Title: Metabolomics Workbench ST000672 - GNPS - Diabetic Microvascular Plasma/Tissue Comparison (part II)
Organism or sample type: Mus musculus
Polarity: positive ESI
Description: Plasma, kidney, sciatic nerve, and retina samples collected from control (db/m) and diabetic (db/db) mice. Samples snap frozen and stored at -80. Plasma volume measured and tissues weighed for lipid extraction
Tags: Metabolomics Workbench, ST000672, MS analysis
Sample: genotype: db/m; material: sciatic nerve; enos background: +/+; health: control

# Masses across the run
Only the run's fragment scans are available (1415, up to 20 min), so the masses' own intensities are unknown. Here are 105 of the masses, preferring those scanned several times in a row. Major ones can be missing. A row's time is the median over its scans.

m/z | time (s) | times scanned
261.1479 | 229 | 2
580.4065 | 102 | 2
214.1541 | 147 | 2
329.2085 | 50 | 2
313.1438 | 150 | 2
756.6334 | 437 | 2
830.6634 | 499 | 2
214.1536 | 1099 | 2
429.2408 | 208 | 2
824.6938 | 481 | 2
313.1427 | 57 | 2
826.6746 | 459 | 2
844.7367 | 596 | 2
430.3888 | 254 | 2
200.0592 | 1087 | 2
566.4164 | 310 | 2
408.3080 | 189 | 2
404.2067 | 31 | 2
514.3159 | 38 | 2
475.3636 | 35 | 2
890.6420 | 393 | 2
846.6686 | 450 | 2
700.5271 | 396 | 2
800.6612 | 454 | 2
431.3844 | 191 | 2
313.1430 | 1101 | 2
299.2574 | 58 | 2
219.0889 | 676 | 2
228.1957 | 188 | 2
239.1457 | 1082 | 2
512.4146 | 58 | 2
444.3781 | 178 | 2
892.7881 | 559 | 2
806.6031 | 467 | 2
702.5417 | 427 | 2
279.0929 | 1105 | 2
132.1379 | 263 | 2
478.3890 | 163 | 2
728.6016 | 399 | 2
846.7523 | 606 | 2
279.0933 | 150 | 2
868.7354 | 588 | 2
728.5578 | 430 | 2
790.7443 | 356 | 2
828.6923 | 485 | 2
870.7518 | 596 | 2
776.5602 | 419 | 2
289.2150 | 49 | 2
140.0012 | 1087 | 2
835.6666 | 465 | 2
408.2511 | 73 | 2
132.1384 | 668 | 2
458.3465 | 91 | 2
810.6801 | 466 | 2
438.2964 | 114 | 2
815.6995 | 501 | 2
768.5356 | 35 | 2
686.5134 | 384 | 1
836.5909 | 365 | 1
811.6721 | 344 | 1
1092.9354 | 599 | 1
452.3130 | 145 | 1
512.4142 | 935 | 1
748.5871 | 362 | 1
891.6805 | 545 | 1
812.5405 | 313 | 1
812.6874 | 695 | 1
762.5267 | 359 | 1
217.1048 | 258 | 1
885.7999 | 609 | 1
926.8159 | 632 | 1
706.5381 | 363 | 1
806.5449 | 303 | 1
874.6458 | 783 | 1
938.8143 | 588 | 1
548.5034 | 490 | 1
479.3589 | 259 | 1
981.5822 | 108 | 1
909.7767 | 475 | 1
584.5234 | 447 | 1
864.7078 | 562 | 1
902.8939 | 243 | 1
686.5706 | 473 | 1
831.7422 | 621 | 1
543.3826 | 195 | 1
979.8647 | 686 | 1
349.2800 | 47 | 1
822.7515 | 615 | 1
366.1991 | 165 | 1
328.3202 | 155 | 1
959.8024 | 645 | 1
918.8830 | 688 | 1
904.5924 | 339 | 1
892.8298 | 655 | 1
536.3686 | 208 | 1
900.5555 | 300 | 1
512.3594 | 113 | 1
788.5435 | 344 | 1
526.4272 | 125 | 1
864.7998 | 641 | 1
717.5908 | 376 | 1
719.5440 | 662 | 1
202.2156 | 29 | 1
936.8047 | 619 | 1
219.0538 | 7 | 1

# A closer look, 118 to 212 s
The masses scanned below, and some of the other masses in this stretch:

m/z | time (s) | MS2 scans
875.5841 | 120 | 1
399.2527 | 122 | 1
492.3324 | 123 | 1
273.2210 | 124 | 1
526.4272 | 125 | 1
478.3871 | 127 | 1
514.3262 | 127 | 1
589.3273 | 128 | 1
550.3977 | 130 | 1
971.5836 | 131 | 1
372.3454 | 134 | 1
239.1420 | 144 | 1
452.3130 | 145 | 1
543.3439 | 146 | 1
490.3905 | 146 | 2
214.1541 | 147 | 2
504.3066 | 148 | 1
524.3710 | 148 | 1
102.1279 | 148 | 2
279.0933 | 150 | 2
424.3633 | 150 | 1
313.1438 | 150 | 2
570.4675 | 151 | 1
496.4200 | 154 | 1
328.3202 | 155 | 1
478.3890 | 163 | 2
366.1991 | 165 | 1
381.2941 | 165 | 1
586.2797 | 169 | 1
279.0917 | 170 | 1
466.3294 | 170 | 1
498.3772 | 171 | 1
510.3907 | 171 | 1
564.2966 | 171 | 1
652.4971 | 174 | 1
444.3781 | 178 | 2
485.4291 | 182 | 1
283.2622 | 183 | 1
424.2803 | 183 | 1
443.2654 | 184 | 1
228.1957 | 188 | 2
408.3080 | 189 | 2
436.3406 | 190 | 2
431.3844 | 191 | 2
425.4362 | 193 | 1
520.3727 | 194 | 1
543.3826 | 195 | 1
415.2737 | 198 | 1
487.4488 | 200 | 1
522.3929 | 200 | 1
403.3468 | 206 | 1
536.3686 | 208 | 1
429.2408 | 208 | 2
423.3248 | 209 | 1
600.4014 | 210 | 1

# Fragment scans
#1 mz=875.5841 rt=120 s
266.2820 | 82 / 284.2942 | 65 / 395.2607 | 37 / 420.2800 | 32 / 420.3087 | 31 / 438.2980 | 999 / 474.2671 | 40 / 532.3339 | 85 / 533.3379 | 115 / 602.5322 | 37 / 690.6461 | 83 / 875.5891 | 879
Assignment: Best ion formula, uncertain: C42H89N2O12P2+. This ion alone may not settle the call. Estimated probability 0.55.
Fragment ions: 284.2942 C18H38NO+; 438.2980 C21H45NO6P+; 533.3379 C24H55O8P2+; 875.5891 C42H89N2O12P2+ precursor

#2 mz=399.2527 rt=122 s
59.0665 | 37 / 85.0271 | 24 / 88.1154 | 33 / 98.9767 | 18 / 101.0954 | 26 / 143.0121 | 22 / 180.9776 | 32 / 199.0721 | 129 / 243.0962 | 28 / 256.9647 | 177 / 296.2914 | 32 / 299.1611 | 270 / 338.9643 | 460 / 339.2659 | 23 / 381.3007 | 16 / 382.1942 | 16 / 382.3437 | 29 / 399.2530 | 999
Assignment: Best ion formula, uncertain: C18H40O7P+.

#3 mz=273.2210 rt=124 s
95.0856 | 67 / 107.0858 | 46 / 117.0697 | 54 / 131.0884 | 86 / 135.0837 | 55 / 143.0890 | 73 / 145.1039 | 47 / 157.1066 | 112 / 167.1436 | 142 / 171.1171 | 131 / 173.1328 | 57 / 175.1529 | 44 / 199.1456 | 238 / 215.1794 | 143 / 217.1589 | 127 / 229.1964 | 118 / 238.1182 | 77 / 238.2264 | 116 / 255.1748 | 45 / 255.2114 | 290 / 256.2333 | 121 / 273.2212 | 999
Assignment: Ion formula C19H29O+; adduct and structure open.

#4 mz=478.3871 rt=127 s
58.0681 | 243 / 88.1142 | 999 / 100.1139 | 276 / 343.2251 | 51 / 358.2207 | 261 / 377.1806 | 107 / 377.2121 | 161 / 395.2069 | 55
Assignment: Best ion formula, uncertain: C29H52NO4+. A better scan would help confirm this.

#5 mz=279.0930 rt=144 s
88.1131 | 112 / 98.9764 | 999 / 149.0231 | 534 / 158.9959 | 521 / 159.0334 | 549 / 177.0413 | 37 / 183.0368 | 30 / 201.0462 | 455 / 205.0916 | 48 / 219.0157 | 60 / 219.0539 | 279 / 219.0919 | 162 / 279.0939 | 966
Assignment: Ion formula C18H16OP+; adduct and structure open. Much of the strong signal is not assigned to this ion.

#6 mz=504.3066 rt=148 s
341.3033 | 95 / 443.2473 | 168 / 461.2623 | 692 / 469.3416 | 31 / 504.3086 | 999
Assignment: [M+Na]+ of LPE 18:0, C23H48NO7P; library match, given at the level the spectrum supports. Branching and the place of the chain on the backbone are not determined.
Fragment ions: 461.2623 C21H43NaO7P+; 504.3086 C23H48NNaO7P+ precursor

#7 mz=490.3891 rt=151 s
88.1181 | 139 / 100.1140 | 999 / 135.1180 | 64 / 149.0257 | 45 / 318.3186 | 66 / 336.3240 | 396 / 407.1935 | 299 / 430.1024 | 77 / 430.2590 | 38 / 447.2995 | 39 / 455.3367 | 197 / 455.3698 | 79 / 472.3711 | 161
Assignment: Best ion formula, uncertain: C30H52NO4+. A better scan would help confirm this.

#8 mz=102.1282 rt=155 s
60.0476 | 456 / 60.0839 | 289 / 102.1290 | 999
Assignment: Best ion formula, uncertain: C6H16N+.

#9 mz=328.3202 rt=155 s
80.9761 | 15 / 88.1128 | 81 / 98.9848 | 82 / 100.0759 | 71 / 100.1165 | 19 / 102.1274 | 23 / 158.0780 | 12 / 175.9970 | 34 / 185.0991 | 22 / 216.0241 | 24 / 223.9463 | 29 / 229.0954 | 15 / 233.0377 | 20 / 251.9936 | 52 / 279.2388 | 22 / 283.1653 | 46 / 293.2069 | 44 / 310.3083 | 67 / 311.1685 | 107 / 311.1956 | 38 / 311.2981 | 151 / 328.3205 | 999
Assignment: Ion formula C20H42NO2+; adduct and structure open.

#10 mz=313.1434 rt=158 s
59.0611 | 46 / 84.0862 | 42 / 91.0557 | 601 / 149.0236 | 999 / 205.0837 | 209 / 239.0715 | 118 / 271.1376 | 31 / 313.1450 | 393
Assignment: Likely Benzyl butyl phthalate, CCCCOC(=O)c1ccccc1C(=O)OCc1ccccc1 or a close isomer (C19H20O4, [M+H]+). A better scan would help confirm this. Estimated probability 0.78.
Fragment ions: 149.0236 C8H5O3+; 239.0715 C15H11O3+; 313.1450 C19H21O4+ precursor

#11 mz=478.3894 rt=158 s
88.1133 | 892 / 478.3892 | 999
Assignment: Best ion formula, uncertain: C29H52NO4+. Estimated probability 0.87.
Fragment ions: 88.1133 C5H14N+; 478.3892 C29H52NO4+ precursor

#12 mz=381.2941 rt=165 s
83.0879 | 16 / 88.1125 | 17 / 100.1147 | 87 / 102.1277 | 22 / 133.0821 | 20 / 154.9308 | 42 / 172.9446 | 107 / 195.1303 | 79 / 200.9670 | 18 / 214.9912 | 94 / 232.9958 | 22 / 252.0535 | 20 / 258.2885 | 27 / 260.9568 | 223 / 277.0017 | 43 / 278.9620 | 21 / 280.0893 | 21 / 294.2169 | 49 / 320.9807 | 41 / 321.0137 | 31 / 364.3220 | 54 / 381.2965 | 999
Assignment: By mass alone: 102.1277 C6H16N+, 88.1125 C5H14N+. No formula scored well. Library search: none.

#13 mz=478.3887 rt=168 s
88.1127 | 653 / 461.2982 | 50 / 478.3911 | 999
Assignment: Best ion formula, uncertain: C29H52NO4+. Estimated probability 0.90.
Fragment ions: 88.1127 C5H14N+; 478.3911 C29H52NO4+ precursor

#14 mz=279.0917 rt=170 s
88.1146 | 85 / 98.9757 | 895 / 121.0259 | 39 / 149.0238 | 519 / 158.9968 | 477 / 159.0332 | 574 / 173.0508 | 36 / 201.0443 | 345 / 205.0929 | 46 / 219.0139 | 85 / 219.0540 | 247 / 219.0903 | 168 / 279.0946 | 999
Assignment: Best ion formula, uncertain: C18H16OP+. This spectrum alone may not be enough to confirm it. Much of the strong signal is not assigned to this ion.

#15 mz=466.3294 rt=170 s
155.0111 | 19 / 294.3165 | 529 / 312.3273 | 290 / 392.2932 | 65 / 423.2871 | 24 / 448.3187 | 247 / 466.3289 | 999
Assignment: Ion formula C23H49NO6P+; adduct and structure open. Estimated probability 1.00.
Fragment ions: 294.3165 C20H40N+; 312.3273 C20H42NO+; 392.2932 C20H43NO4P+; 423.2871 C21H44O6P+; 448.3187 C23H47NO5P+; 466.3289 C23H49NO6P+ precursor

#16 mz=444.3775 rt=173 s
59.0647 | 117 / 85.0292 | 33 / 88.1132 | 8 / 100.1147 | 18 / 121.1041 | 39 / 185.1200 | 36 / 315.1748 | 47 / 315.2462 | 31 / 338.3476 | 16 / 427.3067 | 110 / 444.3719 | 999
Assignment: By mass alone: 88.1132 C5H14N+, 85.0292 C4H5O2+. No formula scored well. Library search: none.

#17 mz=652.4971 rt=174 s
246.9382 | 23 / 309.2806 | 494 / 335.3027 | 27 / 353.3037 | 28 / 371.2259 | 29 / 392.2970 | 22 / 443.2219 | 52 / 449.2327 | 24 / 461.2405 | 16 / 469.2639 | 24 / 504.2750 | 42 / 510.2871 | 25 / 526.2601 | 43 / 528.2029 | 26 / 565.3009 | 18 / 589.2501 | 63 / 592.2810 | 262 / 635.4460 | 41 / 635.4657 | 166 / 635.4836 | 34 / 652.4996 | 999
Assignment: Ion formula C34H70NO10+; adduct and structure open. A better scan would help confirm this.

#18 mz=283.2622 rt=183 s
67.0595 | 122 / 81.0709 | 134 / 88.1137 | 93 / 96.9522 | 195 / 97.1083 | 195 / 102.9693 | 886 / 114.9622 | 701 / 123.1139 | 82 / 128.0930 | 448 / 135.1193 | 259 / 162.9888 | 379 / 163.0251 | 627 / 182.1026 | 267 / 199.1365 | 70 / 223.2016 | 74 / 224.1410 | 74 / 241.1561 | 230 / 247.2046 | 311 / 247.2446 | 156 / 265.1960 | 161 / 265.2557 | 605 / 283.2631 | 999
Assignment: Best ion formula, uncertain: C18H35O2+.

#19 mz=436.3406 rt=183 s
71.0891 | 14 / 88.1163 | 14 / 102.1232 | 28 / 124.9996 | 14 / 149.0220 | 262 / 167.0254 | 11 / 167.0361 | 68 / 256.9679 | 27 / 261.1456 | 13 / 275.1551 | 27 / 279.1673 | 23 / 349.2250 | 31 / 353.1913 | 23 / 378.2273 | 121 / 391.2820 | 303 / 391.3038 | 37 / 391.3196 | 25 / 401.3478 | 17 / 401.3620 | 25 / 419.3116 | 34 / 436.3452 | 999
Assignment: Best ion formula, uncertain: C26H46NO4+. A better scan would help confirm this.

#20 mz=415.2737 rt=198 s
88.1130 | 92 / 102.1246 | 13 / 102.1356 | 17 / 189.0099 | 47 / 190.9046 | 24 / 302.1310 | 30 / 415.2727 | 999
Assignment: Best ion formula, uncertain: C28H35N2O+. This ion alone may not settle the call.

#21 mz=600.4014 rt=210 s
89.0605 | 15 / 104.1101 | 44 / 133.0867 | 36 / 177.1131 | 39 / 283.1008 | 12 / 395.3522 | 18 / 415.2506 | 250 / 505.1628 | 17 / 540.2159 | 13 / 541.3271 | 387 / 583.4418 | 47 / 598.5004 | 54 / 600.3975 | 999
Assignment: Tentatively the lipid LPC 22:1 (C30H60NO7P, [M+Na]+). This ion alone may not settle the call. Estimated probability 0.57.
Fragment ions: 541.3271 C27H51NaO7P+; 600.3975 C30H60NNaO7P+ precursor

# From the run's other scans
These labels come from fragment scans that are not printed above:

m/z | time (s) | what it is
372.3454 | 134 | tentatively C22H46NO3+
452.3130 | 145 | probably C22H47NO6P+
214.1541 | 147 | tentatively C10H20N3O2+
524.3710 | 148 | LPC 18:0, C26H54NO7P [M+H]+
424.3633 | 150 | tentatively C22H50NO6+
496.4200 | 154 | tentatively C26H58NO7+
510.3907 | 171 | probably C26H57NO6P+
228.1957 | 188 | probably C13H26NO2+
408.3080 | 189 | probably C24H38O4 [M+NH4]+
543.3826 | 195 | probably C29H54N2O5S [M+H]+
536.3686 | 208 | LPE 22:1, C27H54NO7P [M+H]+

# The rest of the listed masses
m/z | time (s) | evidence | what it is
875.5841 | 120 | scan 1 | tentatively C42H89N2O12P2+
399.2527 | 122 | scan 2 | tentatively C18H40O7P+
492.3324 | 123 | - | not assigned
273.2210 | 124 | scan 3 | probably C19H29O+
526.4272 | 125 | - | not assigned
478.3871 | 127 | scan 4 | tentatively C29H52NO4+
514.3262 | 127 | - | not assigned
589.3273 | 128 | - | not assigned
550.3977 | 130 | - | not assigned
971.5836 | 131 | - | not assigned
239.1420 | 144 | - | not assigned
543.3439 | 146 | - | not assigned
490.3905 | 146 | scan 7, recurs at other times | tentatively C30H52NO4+ (perhaps background, or a peak's tail)
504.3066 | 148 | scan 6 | putatively LPE 18:0, C23H48NO7P [M+Na]+
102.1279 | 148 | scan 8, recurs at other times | tentatively C6H16N+ (perhaps background, or a peak's tail)
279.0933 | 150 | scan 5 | probably C18H16OP+ (the spectrum may be mixed)
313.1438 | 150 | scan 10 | likely Benzyl butyl phthalate or an isomer, C19H20O4 [M+H]+, usually a lab contaminant
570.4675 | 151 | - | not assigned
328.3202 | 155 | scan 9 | probably C20H42NO2+
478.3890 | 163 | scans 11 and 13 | tentatively C29H52NO4+
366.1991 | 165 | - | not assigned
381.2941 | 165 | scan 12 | not assigned
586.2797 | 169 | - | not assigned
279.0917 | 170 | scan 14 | tentatively C18H16OP+ (the spectrum may be mixed)
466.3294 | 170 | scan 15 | C23H49NO6P+
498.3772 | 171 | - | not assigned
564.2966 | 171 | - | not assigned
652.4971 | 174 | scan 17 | probably C34H70NO10+
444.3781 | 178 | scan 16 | not assigned
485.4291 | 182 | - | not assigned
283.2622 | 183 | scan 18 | tentatively C18H35O2+
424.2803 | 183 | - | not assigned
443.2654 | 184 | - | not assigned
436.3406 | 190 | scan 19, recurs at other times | tentatively C26H46NO4+ (perhaps background, or a peak's tail)
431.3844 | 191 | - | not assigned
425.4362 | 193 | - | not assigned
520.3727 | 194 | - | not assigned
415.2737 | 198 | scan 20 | tentatively C28H35N2O+
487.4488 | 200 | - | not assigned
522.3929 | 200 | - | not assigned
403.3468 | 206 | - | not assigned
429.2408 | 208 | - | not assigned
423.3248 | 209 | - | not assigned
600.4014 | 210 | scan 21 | tentatively LPC 22:1, C30H60NO7P [M+Na]+